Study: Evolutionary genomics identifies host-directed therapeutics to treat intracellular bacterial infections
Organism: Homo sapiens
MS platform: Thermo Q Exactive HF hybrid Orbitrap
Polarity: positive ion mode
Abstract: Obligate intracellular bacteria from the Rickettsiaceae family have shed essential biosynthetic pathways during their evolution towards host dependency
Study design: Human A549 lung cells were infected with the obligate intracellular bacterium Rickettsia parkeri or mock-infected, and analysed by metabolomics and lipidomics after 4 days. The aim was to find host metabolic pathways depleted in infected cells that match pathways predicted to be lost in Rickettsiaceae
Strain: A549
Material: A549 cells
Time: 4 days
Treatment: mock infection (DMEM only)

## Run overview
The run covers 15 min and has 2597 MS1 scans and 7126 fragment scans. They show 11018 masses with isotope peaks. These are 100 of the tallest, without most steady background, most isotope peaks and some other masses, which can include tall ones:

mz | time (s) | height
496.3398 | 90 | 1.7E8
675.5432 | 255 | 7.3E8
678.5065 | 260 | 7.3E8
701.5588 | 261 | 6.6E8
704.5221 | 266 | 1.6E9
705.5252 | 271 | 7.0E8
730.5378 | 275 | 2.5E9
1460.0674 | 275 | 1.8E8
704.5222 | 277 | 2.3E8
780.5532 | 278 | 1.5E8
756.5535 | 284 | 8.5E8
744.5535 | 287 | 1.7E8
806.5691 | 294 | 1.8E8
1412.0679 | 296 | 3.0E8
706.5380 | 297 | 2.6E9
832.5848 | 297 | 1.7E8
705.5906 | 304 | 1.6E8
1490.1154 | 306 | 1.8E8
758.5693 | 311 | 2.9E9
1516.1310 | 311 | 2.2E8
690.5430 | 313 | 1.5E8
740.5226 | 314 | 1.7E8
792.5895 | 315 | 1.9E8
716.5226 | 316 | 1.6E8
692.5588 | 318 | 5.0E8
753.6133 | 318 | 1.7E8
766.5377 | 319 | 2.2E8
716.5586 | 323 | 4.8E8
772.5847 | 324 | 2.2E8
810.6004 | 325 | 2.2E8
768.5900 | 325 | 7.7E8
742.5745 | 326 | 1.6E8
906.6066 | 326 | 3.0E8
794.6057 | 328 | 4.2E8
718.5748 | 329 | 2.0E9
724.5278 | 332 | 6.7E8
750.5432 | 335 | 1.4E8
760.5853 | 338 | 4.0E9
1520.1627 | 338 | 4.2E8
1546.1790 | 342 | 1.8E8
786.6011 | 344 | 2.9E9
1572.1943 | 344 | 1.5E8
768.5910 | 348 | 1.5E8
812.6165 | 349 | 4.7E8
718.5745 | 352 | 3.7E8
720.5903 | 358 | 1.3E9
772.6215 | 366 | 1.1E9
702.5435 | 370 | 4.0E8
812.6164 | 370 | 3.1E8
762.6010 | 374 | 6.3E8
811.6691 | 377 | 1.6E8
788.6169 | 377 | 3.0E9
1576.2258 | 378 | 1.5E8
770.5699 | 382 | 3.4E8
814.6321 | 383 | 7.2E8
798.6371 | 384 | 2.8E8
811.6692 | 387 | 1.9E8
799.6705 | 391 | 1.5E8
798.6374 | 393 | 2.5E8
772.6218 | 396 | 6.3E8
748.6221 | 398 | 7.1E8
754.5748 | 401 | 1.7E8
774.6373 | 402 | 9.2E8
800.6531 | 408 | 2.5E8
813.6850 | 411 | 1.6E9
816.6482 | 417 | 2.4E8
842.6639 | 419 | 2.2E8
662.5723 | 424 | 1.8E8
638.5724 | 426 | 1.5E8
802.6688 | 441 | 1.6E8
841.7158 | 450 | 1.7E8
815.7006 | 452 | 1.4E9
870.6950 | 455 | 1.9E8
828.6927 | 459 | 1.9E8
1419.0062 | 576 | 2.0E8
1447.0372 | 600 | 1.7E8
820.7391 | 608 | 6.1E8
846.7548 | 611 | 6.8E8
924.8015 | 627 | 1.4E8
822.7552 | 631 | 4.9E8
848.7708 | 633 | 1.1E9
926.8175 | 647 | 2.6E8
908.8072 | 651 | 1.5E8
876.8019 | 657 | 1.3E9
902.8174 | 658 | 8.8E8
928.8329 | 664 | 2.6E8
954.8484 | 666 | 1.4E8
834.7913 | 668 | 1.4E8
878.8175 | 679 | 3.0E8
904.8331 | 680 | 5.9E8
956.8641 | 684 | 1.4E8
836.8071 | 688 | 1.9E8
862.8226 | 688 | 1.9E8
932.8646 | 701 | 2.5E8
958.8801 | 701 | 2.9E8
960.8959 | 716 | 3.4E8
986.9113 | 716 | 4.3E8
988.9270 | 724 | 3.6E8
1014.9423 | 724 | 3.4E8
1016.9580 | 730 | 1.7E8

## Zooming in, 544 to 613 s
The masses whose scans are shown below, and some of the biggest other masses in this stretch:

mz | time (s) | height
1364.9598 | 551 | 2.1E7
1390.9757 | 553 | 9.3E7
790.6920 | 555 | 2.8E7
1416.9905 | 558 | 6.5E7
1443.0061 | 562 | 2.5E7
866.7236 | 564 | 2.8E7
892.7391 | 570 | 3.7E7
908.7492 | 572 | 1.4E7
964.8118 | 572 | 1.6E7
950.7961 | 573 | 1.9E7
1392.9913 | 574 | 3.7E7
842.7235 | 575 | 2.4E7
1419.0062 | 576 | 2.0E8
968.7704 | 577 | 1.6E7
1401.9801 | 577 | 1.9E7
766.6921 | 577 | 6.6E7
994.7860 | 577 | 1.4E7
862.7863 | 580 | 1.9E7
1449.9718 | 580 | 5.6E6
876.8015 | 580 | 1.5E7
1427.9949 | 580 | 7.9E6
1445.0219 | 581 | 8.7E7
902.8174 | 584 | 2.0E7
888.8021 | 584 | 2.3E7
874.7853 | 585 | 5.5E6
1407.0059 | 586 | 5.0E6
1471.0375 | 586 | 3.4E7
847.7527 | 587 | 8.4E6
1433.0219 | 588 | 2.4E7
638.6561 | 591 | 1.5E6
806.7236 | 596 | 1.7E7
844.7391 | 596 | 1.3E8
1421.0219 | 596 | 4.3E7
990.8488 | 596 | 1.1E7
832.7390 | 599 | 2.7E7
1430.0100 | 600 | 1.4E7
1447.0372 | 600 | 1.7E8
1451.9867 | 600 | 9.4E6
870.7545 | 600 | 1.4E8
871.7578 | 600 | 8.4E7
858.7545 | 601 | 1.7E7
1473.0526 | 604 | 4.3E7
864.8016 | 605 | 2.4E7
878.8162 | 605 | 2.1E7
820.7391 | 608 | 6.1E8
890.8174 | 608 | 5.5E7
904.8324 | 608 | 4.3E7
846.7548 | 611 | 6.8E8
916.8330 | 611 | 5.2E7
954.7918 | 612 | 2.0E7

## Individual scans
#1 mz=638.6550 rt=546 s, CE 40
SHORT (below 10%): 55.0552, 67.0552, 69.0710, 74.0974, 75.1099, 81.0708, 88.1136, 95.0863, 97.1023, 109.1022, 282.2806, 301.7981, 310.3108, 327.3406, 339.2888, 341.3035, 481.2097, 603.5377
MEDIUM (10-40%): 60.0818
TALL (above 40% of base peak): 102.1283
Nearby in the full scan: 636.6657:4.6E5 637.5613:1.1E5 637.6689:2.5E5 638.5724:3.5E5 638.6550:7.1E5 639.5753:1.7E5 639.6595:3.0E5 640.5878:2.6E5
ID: Low-mass fragments fit 102.1283 C6H16N+. Candidate ion formulas, none certain: C40H84N3O2+, score 0.10. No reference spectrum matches.

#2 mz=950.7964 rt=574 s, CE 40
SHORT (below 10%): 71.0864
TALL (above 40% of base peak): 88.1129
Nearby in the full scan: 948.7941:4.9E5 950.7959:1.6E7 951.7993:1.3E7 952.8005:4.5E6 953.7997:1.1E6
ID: Low-mass fragments fit 88.1129 C5H14N+, 71.0864 C5H11+. Formula: undetermined. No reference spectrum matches.

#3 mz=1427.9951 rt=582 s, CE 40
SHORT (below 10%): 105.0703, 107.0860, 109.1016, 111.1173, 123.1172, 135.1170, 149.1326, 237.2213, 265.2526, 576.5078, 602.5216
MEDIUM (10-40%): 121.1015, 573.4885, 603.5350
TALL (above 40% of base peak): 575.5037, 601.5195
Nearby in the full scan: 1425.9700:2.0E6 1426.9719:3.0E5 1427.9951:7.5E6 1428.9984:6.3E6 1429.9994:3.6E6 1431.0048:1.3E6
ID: Ion formula C79H145O17P2+; adduct and structure open. Much of the strong signal is not assigned to this ion.

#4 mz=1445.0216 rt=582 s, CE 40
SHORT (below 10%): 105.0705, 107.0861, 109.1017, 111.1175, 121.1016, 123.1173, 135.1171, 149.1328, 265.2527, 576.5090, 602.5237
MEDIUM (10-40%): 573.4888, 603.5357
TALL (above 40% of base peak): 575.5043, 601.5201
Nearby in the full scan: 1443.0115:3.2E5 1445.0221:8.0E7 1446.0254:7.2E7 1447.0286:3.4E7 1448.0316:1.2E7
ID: Appears at about the same time as scan 3, and together they fit one molecule, C79H144O17P2, as [M+H]+ there and [M+NH4]+ here. So this ion is probably C79H148NO17P2+.

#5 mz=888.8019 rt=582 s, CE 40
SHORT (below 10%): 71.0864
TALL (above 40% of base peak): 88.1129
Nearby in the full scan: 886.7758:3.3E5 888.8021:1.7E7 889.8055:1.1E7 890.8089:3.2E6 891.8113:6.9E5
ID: Ion formula probably C56H106NO6+. Estimated probability 0.83.

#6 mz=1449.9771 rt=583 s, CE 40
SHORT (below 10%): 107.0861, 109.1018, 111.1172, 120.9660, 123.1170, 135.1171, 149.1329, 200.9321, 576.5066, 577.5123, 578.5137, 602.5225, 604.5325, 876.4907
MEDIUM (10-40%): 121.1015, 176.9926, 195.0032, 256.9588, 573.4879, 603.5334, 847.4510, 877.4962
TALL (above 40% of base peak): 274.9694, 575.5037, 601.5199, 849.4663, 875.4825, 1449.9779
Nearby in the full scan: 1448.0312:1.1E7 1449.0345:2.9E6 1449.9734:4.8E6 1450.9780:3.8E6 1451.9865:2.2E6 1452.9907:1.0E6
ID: Comes out with scan 3, and the two masses fit one molecule, C79H144O17P2, as [M+H]+ there and [M+Na]+ here. The ion is then C79H144NaO17P2+.

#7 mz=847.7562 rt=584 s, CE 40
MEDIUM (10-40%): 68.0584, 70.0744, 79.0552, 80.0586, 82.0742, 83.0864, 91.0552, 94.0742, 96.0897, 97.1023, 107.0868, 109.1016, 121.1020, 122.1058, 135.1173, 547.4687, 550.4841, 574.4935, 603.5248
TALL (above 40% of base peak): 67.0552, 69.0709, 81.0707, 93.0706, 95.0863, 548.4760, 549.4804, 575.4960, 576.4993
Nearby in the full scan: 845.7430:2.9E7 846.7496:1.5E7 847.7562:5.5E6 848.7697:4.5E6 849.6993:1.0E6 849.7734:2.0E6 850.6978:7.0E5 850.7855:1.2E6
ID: Ion formula probably C53H100NO6+. The selected precursor is its M+1 isotope peak. Estimated probability 0.89.

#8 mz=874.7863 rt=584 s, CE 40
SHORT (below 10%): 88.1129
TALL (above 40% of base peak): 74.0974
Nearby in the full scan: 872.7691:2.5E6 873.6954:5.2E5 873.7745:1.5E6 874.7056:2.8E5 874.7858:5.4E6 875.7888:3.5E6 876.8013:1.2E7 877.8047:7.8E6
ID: Ion formula probably C55H104NO6+. Estimated probability 0.83.

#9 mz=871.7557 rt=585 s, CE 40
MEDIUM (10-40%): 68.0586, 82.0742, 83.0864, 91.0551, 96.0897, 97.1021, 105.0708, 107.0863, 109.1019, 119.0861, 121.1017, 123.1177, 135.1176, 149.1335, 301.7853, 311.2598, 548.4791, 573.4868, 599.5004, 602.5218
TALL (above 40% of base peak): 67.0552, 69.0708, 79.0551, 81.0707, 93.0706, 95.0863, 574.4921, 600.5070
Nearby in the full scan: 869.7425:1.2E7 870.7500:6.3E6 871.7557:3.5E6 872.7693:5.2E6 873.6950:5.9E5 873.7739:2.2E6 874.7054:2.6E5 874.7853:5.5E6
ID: Ion formula probably C55H100NO6+.

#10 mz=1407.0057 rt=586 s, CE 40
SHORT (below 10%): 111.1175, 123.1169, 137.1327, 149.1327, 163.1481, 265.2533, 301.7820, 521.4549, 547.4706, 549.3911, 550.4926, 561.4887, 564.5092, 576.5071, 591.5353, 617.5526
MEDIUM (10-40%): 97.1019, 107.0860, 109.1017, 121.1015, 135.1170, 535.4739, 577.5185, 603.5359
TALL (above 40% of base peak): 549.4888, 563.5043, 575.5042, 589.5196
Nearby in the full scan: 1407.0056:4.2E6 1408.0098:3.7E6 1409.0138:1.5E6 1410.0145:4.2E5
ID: Low-mass fragments fit 121.1015 C9H13+, 109.1017 C8H13+, 107.0860 C8H11+, 97.1019 C7H13+. Formula: undetermined. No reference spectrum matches.

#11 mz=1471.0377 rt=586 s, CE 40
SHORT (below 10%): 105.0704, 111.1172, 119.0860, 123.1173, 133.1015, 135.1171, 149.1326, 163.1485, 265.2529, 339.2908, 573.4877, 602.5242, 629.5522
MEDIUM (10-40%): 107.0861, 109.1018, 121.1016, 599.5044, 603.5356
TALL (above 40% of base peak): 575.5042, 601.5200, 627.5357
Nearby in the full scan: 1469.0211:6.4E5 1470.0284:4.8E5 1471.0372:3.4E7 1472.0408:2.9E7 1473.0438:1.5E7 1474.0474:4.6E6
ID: Ion formula probably C81H150NO17P2+. Much of the strong signal is not assigned to this ion.

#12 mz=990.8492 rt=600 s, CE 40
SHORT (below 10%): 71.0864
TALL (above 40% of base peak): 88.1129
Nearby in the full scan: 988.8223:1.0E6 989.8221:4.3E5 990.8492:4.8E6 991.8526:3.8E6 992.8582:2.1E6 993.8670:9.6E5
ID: Ion formula probably C64H112NO6+. Estimated probability 0.83.

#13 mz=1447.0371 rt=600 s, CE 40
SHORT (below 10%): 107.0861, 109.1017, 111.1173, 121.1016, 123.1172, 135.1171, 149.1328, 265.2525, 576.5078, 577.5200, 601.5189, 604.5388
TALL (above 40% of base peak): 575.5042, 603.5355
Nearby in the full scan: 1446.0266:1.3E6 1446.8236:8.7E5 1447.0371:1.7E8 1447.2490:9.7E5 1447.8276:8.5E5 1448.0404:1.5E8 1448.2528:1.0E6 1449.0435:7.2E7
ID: Ion formula C79H150NO17P2+; adduct and structure open. Much of the strong signal is not assigned to this ion.

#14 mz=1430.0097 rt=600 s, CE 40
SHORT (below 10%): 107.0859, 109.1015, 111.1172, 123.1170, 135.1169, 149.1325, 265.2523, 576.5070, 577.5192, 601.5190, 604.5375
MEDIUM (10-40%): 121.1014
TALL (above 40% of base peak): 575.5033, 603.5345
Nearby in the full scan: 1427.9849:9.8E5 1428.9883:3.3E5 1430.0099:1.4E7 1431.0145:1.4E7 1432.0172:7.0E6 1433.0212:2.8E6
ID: Ion formula C79H147O17P2+; adduct and structure open. Much of the strong signal is not assigned to this ion.

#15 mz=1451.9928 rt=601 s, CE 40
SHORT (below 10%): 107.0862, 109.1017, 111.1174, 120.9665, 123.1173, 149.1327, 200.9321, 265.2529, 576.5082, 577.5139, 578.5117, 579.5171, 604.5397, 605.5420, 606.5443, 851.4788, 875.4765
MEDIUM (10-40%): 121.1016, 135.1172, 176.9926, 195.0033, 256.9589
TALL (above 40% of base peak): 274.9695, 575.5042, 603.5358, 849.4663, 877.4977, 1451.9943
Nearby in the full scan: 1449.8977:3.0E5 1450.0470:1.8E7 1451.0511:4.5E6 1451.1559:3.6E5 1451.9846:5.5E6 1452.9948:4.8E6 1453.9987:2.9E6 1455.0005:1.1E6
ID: Elutes with scan 14, and the two masses fit one molecule, C79H146O17P2, as [M+H]+ there and [M+Na]+ here. That would make the ion C79H146NaO17P2+.

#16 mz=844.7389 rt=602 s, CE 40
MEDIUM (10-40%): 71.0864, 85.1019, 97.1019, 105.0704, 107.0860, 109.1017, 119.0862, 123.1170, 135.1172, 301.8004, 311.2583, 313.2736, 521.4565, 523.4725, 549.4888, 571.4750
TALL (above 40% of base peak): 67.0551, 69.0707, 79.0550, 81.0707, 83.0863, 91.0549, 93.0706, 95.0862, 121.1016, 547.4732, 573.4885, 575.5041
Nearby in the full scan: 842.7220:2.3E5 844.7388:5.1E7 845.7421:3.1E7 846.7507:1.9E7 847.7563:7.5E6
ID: triacylglycerol; TG 50:4; C53H94O6; [M+NH4]+.
Peak assignments: 571.4750 = C37H63O4+ | 135.1172 = C10H15+ | 123.1170 = C9H15+ | 121.1016 = C9H13+ | 119.0862 = C9H11+ | 109.1017 = C8H13+ | 107.0860 = C8H11+ | 105.0704 = C8H9+ | 97.1019 = C7H13+ | 95.0862 = C7H11+ | 93.0706 = C7H9+ | 91.0549 = C7H7+ | 85.1019 = C6H13+ | 83.0863 = C6H11+ | 81.0707 = C6H9+ | 79.0550 = C6H7+ | 71.0864 = C5H11+ | 69.0707 = C5H9+ | 67.0551 = C5H7+

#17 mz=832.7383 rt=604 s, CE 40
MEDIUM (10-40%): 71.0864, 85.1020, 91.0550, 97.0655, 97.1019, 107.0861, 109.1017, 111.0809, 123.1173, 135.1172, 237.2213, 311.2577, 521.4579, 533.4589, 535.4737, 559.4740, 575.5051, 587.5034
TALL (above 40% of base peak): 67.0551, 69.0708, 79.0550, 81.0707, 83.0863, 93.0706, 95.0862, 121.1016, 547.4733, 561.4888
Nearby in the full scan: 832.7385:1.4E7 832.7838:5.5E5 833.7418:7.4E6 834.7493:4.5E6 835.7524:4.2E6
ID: [M+NH4]+ of TG 49:3, C52H94O6 (rule-based lipid annotation).
Peak assignments: 575.5051 = C37H67O4+ | 559.4740 = C36H63O4+ | 535.4737 = C34H63O4+ | 533.4589 = C34H61O4+ | 521.4579 = C33H61O4+ | 135.1172 = C10H15+ | 123.1173 = C9H15+ | 121.1016 = C9H13+ | 111.0809 = C7H11O+ | 109.1017 = C8H13+ | 107.0861 = C8H11+ | 97.1019 = C7H13+ | 97.0655 = C6H9O+ | 95.0862 = C7H11+ | 93.0706 = C7H9+ | 91.0550 = C7H7+ | 85.1020 = C6H13+ | 83.0863 = C6H11+ | 81.0707 = C6H9+ | 79.0550 = C6H7+ | 71.0864 = C5H11+ | 69.0708 = C5H9+ | 67.0551 = C5H7+

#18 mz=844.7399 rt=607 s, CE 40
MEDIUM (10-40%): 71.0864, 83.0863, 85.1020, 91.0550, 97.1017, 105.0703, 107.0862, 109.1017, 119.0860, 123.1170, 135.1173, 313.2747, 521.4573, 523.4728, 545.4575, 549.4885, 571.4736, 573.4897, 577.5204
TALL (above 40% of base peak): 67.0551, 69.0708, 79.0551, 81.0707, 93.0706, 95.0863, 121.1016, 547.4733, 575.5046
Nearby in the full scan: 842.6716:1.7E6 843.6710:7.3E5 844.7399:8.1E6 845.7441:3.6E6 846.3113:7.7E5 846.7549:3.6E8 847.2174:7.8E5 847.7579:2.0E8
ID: triacylglycerol; TG 50:4; C53H94O6; [M+NH4]+.
Peak assignments: 573.4897 = C37H65O4+ | 313.2747 = C19H37O3+ | 135.1173 = C10H15+ | 123.1170 = C9H15+ | 121.1016 = C9H13+ | 119.0860 = C9H11+ | 109.1017 = C8H13+ | 107.0862 = C8H11+ | 105.0703 = C8H9+ | 97.1017 = C7H13+ | 95.0863 = C7H11+ | 93.0706 = C7H9+ | 91.0550 = C7H7+ | 85.1020 = C6H13+ | 83.0863 = C6H11+ | 81.0707 = C6H9+ | 79.0551 = C6H7+ | 71.0864 = C5H11+ | 69.0708 = C5H9+ | 67.0551 = C5H7+

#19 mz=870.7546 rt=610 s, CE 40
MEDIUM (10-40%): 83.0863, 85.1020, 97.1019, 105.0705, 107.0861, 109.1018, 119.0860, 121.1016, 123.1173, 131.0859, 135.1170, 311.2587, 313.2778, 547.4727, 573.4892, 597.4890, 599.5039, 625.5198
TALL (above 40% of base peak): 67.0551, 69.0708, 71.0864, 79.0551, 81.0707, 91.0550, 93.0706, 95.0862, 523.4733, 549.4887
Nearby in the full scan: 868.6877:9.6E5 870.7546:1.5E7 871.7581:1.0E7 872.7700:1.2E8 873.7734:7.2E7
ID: Ion formula C55H100NO6+; adduct and structure open. Estimated probability 1.00.
Peak assignments: 313.2778 = C22H35N+• | 135.1170 = C10H15+ | 131.0859 = C10H11+ | 123.1173 = C9H15+ | 121.1016 = C9H13+ | 119.0860 = C9H11+ | 109.1018 = C8H13+ | 107.0861 = C8H11+ | 105.0705 = C8H9+ | 97.1019 = C7H13+ | 95.0862 = C7H11+ | 93.0706 = C7H9+ | 91.0550 = C7H7+ | 85.1020 = C6H13+ | 83.0863 = C6H11+ | 81.0707 = C6H9+ | 79.0551 = C6H7+ | 71.0864 = C5H11+ | 69.0708 = C5H9+ | 67.0551 = C5H7+

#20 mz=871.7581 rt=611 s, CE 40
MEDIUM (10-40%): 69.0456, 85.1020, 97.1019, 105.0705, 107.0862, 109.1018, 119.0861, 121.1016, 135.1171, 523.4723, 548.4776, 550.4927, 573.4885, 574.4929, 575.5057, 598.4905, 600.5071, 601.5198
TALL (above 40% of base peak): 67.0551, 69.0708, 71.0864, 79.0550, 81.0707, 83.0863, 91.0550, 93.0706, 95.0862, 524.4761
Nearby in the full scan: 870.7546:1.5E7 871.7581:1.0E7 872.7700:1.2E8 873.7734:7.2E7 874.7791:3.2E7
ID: Ion formula probably C55H100NO6+.

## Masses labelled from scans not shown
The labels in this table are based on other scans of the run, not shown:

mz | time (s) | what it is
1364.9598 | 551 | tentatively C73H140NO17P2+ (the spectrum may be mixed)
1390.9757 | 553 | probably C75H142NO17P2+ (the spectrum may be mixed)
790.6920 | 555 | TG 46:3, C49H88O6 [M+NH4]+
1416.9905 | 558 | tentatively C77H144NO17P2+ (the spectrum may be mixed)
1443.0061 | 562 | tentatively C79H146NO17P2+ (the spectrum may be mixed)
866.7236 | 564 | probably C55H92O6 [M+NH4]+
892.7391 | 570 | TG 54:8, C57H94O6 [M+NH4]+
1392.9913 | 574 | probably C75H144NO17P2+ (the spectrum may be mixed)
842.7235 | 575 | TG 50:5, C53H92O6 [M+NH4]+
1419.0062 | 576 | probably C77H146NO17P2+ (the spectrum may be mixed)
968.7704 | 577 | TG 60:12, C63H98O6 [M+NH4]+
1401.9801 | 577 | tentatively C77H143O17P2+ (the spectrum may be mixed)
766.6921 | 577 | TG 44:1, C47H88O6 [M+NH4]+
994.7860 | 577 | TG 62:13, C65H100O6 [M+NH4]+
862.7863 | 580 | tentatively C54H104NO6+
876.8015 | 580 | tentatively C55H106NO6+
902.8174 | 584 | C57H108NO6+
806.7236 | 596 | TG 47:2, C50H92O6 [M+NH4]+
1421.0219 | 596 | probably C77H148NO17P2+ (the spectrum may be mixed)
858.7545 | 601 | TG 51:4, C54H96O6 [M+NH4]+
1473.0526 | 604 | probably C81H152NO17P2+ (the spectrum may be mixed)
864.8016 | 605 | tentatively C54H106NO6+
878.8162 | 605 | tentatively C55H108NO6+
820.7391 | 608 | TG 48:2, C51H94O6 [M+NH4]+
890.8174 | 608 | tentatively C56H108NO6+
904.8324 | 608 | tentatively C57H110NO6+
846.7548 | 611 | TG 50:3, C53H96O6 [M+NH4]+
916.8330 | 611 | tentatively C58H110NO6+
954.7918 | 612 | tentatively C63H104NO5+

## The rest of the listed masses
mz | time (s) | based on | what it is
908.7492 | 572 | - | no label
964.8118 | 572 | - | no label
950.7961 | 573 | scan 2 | no label
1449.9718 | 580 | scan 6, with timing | probably [M+Na]+ of the molecule that gives 1445.0219 (C79H144O17P2)
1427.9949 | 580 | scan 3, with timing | probably [M+H]+ of the molecule that gives 1445.0219 (C79H144O17P2)
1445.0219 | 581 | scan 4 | probably C79H148NO17P2+ (the spectrum may be mixed), which with 1427.9949 and 1449.9718 fits [M+NH4]+ of C79H144O17P2
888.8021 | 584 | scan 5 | tentatively C56H106NO6+
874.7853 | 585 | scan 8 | tentatively C55H104NO6+
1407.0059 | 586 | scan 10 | no label
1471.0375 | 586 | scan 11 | tentatively C81H150NO17P2+ (the spectrum may be mixed)
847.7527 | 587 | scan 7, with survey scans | probably an isotope peak of 844.7391
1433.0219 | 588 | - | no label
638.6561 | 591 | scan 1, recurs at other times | no label (perhaps background, or a peak's tail)
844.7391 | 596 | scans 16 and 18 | TG 50:4, C53H94O6 [M+NH4]+
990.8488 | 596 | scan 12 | tentatively C64H112NO6+
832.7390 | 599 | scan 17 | TG 49:3, C52H94O6 [M+NH4]+
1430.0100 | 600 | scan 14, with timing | probably [M+H]+ of the molecule that gives 1451.9867 (C79H146O17P2)
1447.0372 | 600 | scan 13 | probably C79H150NO17P2+ (the spectrum may be mixed)
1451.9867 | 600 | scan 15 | probably C79H146O17P2 [M+Na]+ (the spectrum may be mixed)
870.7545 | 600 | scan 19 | C55H100NO6+
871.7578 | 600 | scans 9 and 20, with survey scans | probably an isotope peak of 870.7545

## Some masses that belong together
- At 581 s, 3 masses probably come from one molecule, C79H144O17P2: 1445.0219 [M+NH4]+, 1427.9949 [M+H]+ and 1449.9718 [M+Na]+.
- At 600 s, 2 masses probably come from one molecule, C79H146O17P2: 1451.9867 [M+Na]+ and 1430.0100 [M+H]+.